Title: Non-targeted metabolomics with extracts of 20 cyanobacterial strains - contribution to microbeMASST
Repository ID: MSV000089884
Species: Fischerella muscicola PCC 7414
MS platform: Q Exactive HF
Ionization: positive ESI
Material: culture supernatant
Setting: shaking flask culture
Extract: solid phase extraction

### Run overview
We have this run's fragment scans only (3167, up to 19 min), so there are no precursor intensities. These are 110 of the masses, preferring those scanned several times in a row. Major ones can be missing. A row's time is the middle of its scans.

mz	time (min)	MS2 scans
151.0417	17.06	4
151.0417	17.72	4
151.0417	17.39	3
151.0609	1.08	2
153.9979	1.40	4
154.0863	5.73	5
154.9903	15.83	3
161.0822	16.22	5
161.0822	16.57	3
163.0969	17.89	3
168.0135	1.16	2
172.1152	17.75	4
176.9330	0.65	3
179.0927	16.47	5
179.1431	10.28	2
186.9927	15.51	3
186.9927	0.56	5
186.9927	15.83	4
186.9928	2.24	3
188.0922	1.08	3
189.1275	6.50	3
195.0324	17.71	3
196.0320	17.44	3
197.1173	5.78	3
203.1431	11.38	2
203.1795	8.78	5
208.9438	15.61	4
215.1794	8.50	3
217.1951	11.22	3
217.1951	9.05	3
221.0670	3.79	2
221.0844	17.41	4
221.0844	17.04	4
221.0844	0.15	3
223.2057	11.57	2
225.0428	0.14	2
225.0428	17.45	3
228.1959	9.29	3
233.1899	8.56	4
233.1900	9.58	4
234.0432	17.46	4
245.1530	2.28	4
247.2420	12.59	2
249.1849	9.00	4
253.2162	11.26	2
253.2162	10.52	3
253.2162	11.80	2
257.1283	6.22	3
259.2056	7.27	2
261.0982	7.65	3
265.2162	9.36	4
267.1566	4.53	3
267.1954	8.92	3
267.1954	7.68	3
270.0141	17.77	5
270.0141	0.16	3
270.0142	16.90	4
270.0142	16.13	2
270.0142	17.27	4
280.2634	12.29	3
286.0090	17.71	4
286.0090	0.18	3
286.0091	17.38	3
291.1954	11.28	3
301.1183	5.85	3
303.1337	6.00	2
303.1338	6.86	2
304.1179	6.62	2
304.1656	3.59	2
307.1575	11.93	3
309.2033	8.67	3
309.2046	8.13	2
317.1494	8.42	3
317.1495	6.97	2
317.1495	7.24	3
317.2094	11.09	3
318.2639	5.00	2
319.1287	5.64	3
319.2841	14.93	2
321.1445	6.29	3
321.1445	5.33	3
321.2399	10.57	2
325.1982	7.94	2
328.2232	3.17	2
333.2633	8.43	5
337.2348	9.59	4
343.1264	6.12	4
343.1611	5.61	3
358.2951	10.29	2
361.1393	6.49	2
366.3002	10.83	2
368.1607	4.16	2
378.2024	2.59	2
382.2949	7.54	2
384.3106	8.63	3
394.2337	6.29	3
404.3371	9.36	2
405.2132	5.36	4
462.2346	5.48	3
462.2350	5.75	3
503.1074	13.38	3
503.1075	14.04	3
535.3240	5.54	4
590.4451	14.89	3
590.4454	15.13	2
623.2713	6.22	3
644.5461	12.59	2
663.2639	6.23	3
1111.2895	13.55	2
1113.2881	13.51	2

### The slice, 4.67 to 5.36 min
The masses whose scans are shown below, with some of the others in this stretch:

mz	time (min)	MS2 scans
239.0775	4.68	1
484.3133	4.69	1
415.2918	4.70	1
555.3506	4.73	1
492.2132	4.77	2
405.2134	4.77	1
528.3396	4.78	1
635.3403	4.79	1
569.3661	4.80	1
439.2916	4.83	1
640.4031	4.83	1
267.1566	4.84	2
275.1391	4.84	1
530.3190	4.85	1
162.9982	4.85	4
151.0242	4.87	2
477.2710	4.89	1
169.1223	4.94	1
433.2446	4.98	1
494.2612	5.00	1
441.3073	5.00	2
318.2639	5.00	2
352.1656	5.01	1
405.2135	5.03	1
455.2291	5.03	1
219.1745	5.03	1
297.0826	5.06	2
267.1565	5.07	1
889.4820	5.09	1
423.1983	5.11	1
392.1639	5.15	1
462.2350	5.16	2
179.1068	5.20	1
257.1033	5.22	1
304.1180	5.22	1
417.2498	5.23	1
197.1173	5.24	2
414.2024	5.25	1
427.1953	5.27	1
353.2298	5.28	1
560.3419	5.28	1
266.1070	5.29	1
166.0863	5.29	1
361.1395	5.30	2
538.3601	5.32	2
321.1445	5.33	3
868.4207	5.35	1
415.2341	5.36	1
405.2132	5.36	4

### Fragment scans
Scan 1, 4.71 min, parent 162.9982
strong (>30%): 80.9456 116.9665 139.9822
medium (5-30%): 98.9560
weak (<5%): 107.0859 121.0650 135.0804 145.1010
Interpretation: Reads as inorganic or metal-containing ion.

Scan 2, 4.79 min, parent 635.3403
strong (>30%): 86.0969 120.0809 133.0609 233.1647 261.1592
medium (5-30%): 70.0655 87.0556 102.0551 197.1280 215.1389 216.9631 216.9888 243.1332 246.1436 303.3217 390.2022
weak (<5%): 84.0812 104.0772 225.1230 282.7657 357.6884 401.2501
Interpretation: Tentative composition C30H47N6O9+.
Peak formulas, by exact mass:
m/z 70.0655 C4H8N+
m/z 84.0812 C5H10N+
m/z 86.0969 C5H12N+
m/z 87.0556 C3H7N2O+
m/z 102.0551 C4H8NO2+
m/z 120.0809 C8H10N+
m/z 133.0609 C4H9N2O3+
m/z 215.1389 C10H19N2O3+
m/z 233.1647 C14H21N2O+
m/z 261.1592 C13H19N5O+•
m/z 390.2022 C18H26N6O4+•

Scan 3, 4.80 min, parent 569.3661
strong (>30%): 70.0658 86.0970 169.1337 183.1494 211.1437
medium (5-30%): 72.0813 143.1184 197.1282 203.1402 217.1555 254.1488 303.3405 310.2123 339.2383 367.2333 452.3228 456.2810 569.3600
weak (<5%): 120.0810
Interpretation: Tentative composition C27H49N6O7+.
Peak formulas, by exact mass:
m/z 70.0658 C4H8N+
m/z 72.0813 C4H10N+
m/z 86.0970 C5H12N+
m/z 120.0810 C8H10N+
m/z 143.1184 C7H15N2O+
m/z 169.1337 C9H17N2O+
m/z 183.1494 C10H19N2O+
m/z 197.1282 C10H17N2O2+
m/z 203.1402 C9H19N2O3+
m/z 211.1437 C9H17N5O+•
m/z 217.1555 C10H21N2O3+
m/z 339.2383 C16H35O7+

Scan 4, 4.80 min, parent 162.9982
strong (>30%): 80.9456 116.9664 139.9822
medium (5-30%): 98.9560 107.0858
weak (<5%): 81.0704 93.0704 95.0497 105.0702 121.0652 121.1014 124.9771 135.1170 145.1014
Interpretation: Reads as inorganic or metal-containing ion.

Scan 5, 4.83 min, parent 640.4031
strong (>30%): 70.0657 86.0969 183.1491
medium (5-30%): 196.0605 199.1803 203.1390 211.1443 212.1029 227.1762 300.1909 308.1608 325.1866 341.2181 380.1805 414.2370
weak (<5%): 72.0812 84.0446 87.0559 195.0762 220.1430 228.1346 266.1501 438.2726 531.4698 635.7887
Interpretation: C30H54N7O8+; most likely C30H53N7O8 as [M+H]+. No structure assigned.
Peak formulas, by exact mass:
m/z 70.0657 C4H8N+
m/z 72.0812 C4H10N+
m/z 86.0969 C5H12N+
m/z 87.0559 C3H7N2O+
m/z 183.1491 C10H19N2O+
m/z 195.0762 C9H11N2O3+
m/z 196.0605 C9H10NO4+
m/z 199.1803 C11H23N2O+
m/z 203.1390 C9H19N2O3+
m/z 211.1443 C11H19N2O2+
m/z 212.1029 C9H14N3O3+
m/z 227.1762 C12H23N2O2+
m/z 228.1346 C10H18N3O3+
m/z 266.1501 C13H20N3O3+
m/z 300.1909 C12H24N6O3+•
m/z 308.1608 C15H22N3O4+
m/z 325.1866 C14H29O8+
m/z 341.2181 C15H33O8+

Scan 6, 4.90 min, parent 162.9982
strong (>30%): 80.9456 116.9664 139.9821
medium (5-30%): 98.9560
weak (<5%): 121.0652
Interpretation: Reads as inorganic or metal-containing ion.

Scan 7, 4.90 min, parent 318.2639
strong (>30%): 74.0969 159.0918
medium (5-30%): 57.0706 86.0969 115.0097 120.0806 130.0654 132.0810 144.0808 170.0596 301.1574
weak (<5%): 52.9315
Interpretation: Fragments with one fitting formula: 159.0918 C10H11N2+, 86.0969 C5H12N+, 74.0969 C4H12N+.

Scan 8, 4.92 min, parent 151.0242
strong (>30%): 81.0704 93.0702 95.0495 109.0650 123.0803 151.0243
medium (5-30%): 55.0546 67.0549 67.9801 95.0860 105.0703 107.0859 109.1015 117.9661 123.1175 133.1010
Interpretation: Unassigned.

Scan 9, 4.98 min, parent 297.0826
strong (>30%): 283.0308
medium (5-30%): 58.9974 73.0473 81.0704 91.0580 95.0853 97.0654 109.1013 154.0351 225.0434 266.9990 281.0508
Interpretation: Fragments with one fitting formula: 97.0654 C6H9O+, 81.0704 C6H9+.

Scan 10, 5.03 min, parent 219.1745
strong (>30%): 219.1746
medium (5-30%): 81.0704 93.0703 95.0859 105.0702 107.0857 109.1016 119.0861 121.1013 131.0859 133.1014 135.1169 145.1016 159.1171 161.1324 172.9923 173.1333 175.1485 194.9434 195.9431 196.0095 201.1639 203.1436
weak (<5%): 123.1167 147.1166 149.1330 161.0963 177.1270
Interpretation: Formula only (level 4): ion C15H23O+; adduct uncertain.
Peak formulas, by exact mass:
m/z 81.0704 C6H9+
m/z 93.0703 C7H9+
m/z 95.0859 C7H11+
m/z 105.0702 C8H9+
m/z 107.0857 C8H11+
m/z 109.1016 C8H13+
m/z 119.0861 C9H11+
m/z 121.1013 C9H13+ (C6H10O lost)
m/z 123.1167 C9H15+ (C6H8O lost)
m/z 131.0859 C10H11+ (C5H12O lost)
m/z 133.1014 C10H13+ (C5H10O lost)
m/z 135.1169 C10H15+ (C5H8O lost)
m/z 145.1016 C11H13+ (C4H10O lost)
m/z 147.1166 C11H15+ (C4H8O lost)
m/z 149.1330 C11H17+ (C4H6O lost)
m/z 159.1171 C12H15+ (C3H8O lost)
m/z 161.0963 C11H13O+ (C4H10 lost)
m/z 161.1324 C12H17+ (C3H6O lost)
m/z 173.1333 C13H17+ (C2H6O lost)
m/z 175.1485 C13H19+ (C2H4O lost)
m/z 177.1270 C12H17O+ (C3H6 lost)
m/z 201.1639 C15H21+ (H2O lost)
m/z 203.1436 C14H19O+ (CH4 lost)
m/z 219.1746 C15H23O+ (precursor)

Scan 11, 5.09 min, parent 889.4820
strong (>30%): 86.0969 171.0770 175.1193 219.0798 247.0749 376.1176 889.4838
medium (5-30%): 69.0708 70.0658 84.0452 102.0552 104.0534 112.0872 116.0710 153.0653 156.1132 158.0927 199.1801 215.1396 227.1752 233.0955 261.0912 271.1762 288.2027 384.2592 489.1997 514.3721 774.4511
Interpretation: Fragments with one fitting formula: 171.0770 C7H11N2O3+, 158.0927 C6H12N3O2+, 156.1132 C7H14N3O+, 116.0710 C5H10NO2+, 112.0872 C5H10N3+, 102.0552 C4H8NO2+, 86.0969 C5H12N+.

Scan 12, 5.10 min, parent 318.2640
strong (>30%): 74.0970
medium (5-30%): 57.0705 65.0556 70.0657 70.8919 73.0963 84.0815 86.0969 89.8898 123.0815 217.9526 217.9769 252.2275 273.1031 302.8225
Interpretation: Tentative composition C17H36NO4+.
Peak formulas, by exact mass:
m/z 57.0705 C4H9+
m/z 70.0657 C4H8N+
m/z 74.0970 C4H12N+
m/z 84.0815 C5H10N+
m/z 86.0969 C5H12N+
m/z 123.0815 C8H11O+

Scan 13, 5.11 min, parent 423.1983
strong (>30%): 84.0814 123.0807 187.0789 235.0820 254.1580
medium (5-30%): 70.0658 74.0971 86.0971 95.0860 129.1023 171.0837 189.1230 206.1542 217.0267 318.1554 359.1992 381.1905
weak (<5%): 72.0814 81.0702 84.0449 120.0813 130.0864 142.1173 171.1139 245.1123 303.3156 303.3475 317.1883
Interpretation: C18H35N2O5S2+; most likely C18H34N2O5S2 as [M+H]+. No structure assigned. Likely class: Carboxylic acids and derivatives.
Peak formulas, by exact mass:
m/z 70.0658 C4H8N+
m/z 72.0814 C4H10N+
m/z 74.0971 C4H12N+
m/z 84.0449 C4H6NO+
m/z 84.0814 C5H10N+
m/z 86.0971 C5H12N+
m/z 95.0860 C7H11+
m/z 123.0807 C8H11O+
m/z 129.1023 C6H13N2O+
m/z 130.0864 C6H12NO2+
m/z 171.0837 C9H15OS+
m/z 171.1139 C8H15N2O2+
m/z 187.0789 C9H15O2S+
m/z 189.1230 C8H17N2O3+
m/z 206.1542 C13H20NO+
m/z 235.0820 C10H19O2S2+
m/z 254.1580 C14H24NOS+

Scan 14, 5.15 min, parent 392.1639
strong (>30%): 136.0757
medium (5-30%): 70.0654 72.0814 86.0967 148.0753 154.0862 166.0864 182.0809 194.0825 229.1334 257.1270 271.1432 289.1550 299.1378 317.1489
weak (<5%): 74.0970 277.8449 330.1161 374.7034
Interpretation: Fragments with one fitting formula: 136.0757 C8H10NO+, 86.0967 C5H12N+, 72.0814 C4H10N+, 70.0654 C4H8N+.

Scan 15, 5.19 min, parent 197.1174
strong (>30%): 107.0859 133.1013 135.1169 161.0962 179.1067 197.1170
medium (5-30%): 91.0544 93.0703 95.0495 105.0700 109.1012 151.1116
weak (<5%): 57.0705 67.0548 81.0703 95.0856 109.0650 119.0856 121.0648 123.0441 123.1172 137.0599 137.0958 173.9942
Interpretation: [M+H]+ of Loliolide (C11H16O3); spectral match. C1(O)CC(C)(C)C2=CC(=O)OC2(C)C1.
Peak formulas, by exact mass:
m/z 81.0703 C6H9+
m/z 91.0544 C7H7+
m/z 93.0703 C7H9+
m/z 95.0495 C6H7O+
m/z 95.0856 C7H11+
m/z 105.0700 C8H9+ (C3H8O3 lost)
m/z 107.0859 C8H11+ (C3H6O3 lost)
m/z 109.0650 C7H9O+ (C4H8O2 lost)
m/z 109.1012 C8H13+ (C3H4O3 lost)
m/z 119.0856 C9H11+ (C2H6O3 lost)
m/z 121.0648 C8H9O+ (C3H8O2 lost)
m/z 123.0441 C7H7O2+ (C4H10O lost)
m/z 123.1172 C9H15+ (C2H2O3 lost)
m/z 133.1013 C10H13+ (CH2O2 + H2O lost)
m/z 135.1169 C10H15+ (CH2O3 lost)
m/z 137.0599 C8H9O2+ (C3H8O lost)
m/z 137.0958 C9H13O+ (C2H4O2 lost)
m/z 151.1116 C10H15O+ (CH2O2 lost)
m/z 161.0962 C11H13O+ (2 H2O lost)
m/z 179.1067 C11H15O2+ (H2O lost)
m/z 197.1170 C11H17O3+ (precursor)

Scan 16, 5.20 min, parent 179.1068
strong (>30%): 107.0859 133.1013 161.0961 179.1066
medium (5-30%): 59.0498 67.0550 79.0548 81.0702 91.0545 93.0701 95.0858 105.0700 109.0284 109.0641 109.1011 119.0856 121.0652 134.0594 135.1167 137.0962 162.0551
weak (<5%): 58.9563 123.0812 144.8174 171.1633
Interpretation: Elutes with scan 15, and together they fit one molecule, C11H16O3, as [M+H]+ there and [M+H-H2O]+ here. So this ion is probably C11H15O2+.
Peak formulas, by exact mass:
m/z 59.0498 C3H7O+
m/z 67.0550 C5H7+
m/z 79.0548 C6H7+
m/z 81.0702 C6H9+ (C5H6O2 lost)
m/z 91.0545 C7H7+ (C4H8O2 lost)
m/z 93.0701 C7H9+ (C4H6O2 lost)
m/z 95.0858 C7H11+ (C4H4O2 lost)
m/z 105.0700 C8H9+ (C3H6O2 lost)
m/z 107.0859 C8H11+ (C3H4O2 lost)
m/z 109.0284 C6H5O2+ (C5H10 lost)
m/z 109.0641 C7H9O+ (C4H6O lost)
m/z 109.1011 C8H13+ (C3H2O2 lost)
m/z 119.0856 C9H11+ (C2H4O2 lost)
m/z 121.0652 C8H9O+ (C3H6O lost)
m/z 123.0812 C8H11O+ (C3H4O lost)
m/z 133.1013 C10H13+ (CH2O2 lost)
m/z 135.1167 C10H15+ (CO2 lost)
m/z 137.0962 C9H13O+ (C2H2O lost)
m/z 161.0961 C11H13O+ (H2O lost)
m/z 179.1066 C11H15O2+ (precursor)

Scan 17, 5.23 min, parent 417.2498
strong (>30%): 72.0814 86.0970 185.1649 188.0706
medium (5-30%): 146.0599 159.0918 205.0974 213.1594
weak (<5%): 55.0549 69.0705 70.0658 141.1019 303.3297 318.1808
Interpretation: [M+H]+ of C22H32N4O4; a weak lead is CCC(C)C(N)C(=O)NC(C(=O)NC(Cc1c[nH]c2ccccc12)C(=O)O)C(C)C or something close to it. Likely class: Polypeptides.
Peak formulas, by exact mass:
m/z 72.0814 C4H10N+
m/z 86.0970 C5H12N+
m/z 146.0599 C9H8NO+
m/z 159.0918 C10H11N2+
m/z 185.1649 C10H21N2O+
m/z 188.0706 C11H10NO2+
m/z 205.0974 C11H13N2O2+
m/z 213.1594 C11H21N2O2+
Chance of each structure for C22H32N4O4 [M+H]+:
CCC(C)C(N)C(=O)NC(C(=O)NC(Cc1c[nH]c2ccccc12)C(=O)O)C(C)C: 15%
CCC(C)C(NC(=O)C(N)C(C)C)C(=O)NC(Cc1c[nH]c2ccccc12)C(=O)O: 8%
CC(C)CC(N)C(=O)NC(C(=O)NC(Cc1c[nH]c2ccccc12)C(=O)O)C(C)C: 8%
other: 69%

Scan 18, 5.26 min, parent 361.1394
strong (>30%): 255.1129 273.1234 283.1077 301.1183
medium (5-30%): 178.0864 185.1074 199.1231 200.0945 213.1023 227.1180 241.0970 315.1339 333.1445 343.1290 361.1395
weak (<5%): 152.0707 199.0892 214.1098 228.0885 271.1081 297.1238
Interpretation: C18H21N2O6+; most likely C18H20N2O6 as [M+H]+. No structure assigned.
Peak formulas, by exact mass:
m/z 178.0864 C10H12NO2+
m/z 185.1074 C12H13N2+
m/z 199.1231 C13H15N2+
m/z 200.0945 C12H12N2O+•
m/z 213.1023 C13H13N2O+
m/z 227.1180 C14H15N2O+
m/z 241.0970 C14H13N2O2+
m/z 255.1129 C15H15N2O2+
m/z 271.1081 C15H15N2O3+ (C3H6O3 lost)
m/z 273.1234 C15H17N2O3+ (C3H4O3 lost)
m/z 283.1077 C16H15N2O3+ (C2H6O3 lost)
m/z 301.1183 C16H17N2O4+ (C2H4O2 lost)
m/z 315.1339 C17H19N2O4+ (CH2O2 lost)
m/z 333.1445 C17H21N2O5+ (CO lost)
m/z 343.1290 C18H19N2O5+ (H2O lost)
m/z 361.1395 C18H21N2O6+ (precursor)
Chance of each structure for C18H20N2O6 [M+H]+:
CC1=C(CCC(=O)O)C(=Cc2[nH]c(C=O)c(C)c2CCC(=O)O)NC1=O (in silico): 9%
Cc1c(-c2[nH]c(C=O)c(CCC(=O)O)c2C)[nH]c(C=O)c1CCC(=O)O (in silico): 3%
Cc1c(C=O)[nH]c(-c2[nH]c(C=O)c(C)c2CCC(=O)O)c1CCC(=O)O (in silico): 3%
other: 85%

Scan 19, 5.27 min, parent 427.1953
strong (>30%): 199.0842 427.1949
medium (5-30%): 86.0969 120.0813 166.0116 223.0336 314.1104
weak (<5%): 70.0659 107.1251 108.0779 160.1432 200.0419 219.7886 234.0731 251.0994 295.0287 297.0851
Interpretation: Fragments with one fitting formula: 120.0813 C8H10N+, 86.0969 C5H12N+.

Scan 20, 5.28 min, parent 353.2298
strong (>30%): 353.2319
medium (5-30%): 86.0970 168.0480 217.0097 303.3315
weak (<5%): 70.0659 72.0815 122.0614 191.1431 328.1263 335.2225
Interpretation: Fragments with one fitting formula: 86.0970 C5H12N+, 72.0815 C4H10N+.

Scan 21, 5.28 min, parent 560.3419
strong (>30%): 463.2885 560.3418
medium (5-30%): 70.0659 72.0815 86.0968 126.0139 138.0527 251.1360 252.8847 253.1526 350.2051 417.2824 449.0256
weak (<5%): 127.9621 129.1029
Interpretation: Tentative composition C27H47N5NaO6+.
Peak formulas, by exact mass:
m/z 70.0659 C4H8N+
m/z 72.0815 C4H10N+
m/z 86.0968 C5H12N+
m/z 129.1029 C6H13N2O+
m/z 138.0527 C5H9NNaO2+
m/z 251.1360 C8H19N4O5+
m/z 253.1526 C11H22N2NaO3+
m/z 560.3418 C27H47N5NaO6+ (precursor)
Chance of each structure for C27H47N5O6 [M+Na]+:
CCC(C)C(NC(=O)C1CCCN1C(=O)C(CC(C)C)NC(=O)C(N)C(C)C)C(=O)N1CCCC1C(=O)O: 12%
CC(C)CC(N)C(=O)N1CCCC1C(=O)N1CCCC1C(=O)NC(C(=O)NC(CC(C)C)C(=O)O)C(C)C (in silico): 3%
other: 85%

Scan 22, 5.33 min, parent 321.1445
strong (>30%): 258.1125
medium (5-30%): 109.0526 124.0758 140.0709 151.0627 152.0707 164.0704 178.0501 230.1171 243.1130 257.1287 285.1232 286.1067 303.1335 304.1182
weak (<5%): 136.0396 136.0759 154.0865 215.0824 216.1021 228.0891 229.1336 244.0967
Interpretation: Ion formula C16H21N2O5+; adduct and structure open.
Peak formulas, by exact mass:
m/z 124.0758 C7H10NO+
m/z 140.0709 C7H10NO2+
m/z 152.0707 C8H10NO2+
m/z 154.0865 C8H12NO2+
m/z 164.0704 C9H10NO2+
m/z 178.0501 C9H8NO3+
m/z 243.1130 C14H15N2O2+ (C2H6O3 lost)
m/z 244.0967 C14H14NO3+ (C2H7NO2 lost)
m/z 257.1287 C15H17N2O2+ (CH2O2 + H2O lost)
m/z 258.1125 C15H16NO3+ (CH5NO2 lost)
m/z 285.1232 C16H17N2O3+ (2 H2O lost)
m/z 304.1182 C16H18NO5+ (NH3 lost)

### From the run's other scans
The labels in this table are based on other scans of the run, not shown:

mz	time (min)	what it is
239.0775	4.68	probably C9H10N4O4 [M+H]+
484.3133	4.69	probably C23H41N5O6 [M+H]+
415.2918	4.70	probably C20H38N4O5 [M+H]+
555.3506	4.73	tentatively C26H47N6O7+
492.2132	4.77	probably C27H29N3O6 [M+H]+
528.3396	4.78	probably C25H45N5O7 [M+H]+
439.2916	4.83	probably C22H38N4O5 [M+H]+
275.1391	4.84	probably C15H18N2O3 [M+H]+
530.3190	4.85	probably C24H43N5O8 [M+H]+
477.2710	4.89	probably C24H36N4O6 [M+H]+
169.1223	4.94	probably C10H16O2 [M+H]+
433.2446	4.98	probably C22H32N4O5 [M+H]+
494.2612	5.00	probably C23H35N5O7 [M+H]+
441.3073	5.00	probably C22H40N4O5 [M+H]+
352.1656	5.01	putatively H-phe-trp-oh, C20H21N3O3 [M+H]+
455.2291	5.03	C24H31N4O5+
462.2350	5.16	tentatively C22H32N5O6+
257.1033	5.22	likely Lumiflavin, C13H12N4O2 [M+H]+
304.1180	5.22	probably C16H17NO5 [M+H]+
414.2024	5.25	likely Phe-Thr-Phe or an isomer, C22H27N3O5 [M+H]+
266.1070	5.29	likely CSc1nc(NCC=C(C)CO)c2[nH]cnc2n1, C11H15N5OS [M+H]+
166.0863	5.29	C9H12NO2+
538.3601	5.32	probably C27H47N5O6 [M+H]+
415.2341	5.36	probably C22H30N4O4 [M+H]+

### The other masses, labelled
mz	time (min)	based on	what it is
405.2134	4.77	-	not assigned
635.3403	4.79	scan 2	tentatively C30H47N6O9+
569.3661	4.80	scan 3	tentatively C27H49N6O7+
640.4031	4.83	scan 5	probably C30H53N7O8 [M+H]+
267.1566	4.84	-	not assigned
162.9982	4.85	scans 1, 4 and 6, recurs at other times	probably an inorganic or metal-containing ion (perhaps background, or a peak's tail)
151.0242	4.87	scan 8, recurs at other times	not assigned (perhaps background, or a peak's tail)
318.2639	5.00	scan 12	tentatively C17H36NO4+
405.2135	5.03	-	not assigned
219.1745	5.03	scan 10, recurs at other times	C15H23O+ (perhaps background, or a peak's tail)
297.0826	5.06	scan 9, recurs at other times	not assigned (perhaps background, or a peak's tail)
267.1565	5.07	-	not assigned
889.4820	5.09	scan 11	not assigned
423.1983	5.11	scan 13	probably C18H34N2O5S2 [M+H]+
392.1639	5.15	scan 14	not assigned
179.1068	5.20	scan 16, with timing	probably [M+H-H2O]+ of the molecule that gives 197.1173 (putatively Loliolide)
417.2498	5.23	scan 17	tentatively CCC(C)C(N)C(=O)NC(C(=O)NC(Cc1c[nH]c2ccccc12)C(=O)O)C(C)C or an isomer, C22H32N4O4 [M+H]+
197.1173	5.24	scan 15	putatively Loliolide, C11H16O3 [M+H]+
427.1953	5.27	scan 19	not assigned
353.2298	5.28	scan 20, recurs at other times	not assigned (perhaps background, or a peak's tail)
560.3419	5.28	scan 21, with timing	probably [M+Na]+ of the molecule that gives 538.3601 (C27H47N5O6)
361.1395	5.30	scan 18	probably C18H20N2O6 [M+H]+
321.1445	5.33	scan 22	C16H21N2O5+
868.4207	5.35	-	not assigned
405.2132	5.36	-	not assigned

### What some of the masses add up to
- At 5.24 min, 2 masses probably come from one molecule, putatively Loliolide (C11H16O3): 197.1173 [M+H]+ and 179.1068 [M+H-H2O]+.
- At 5.32 min, 2 masses probably come from one molecule, C27H47N5O6: 538.3601 [M+H]+ and 560.3419 [M+Na]+.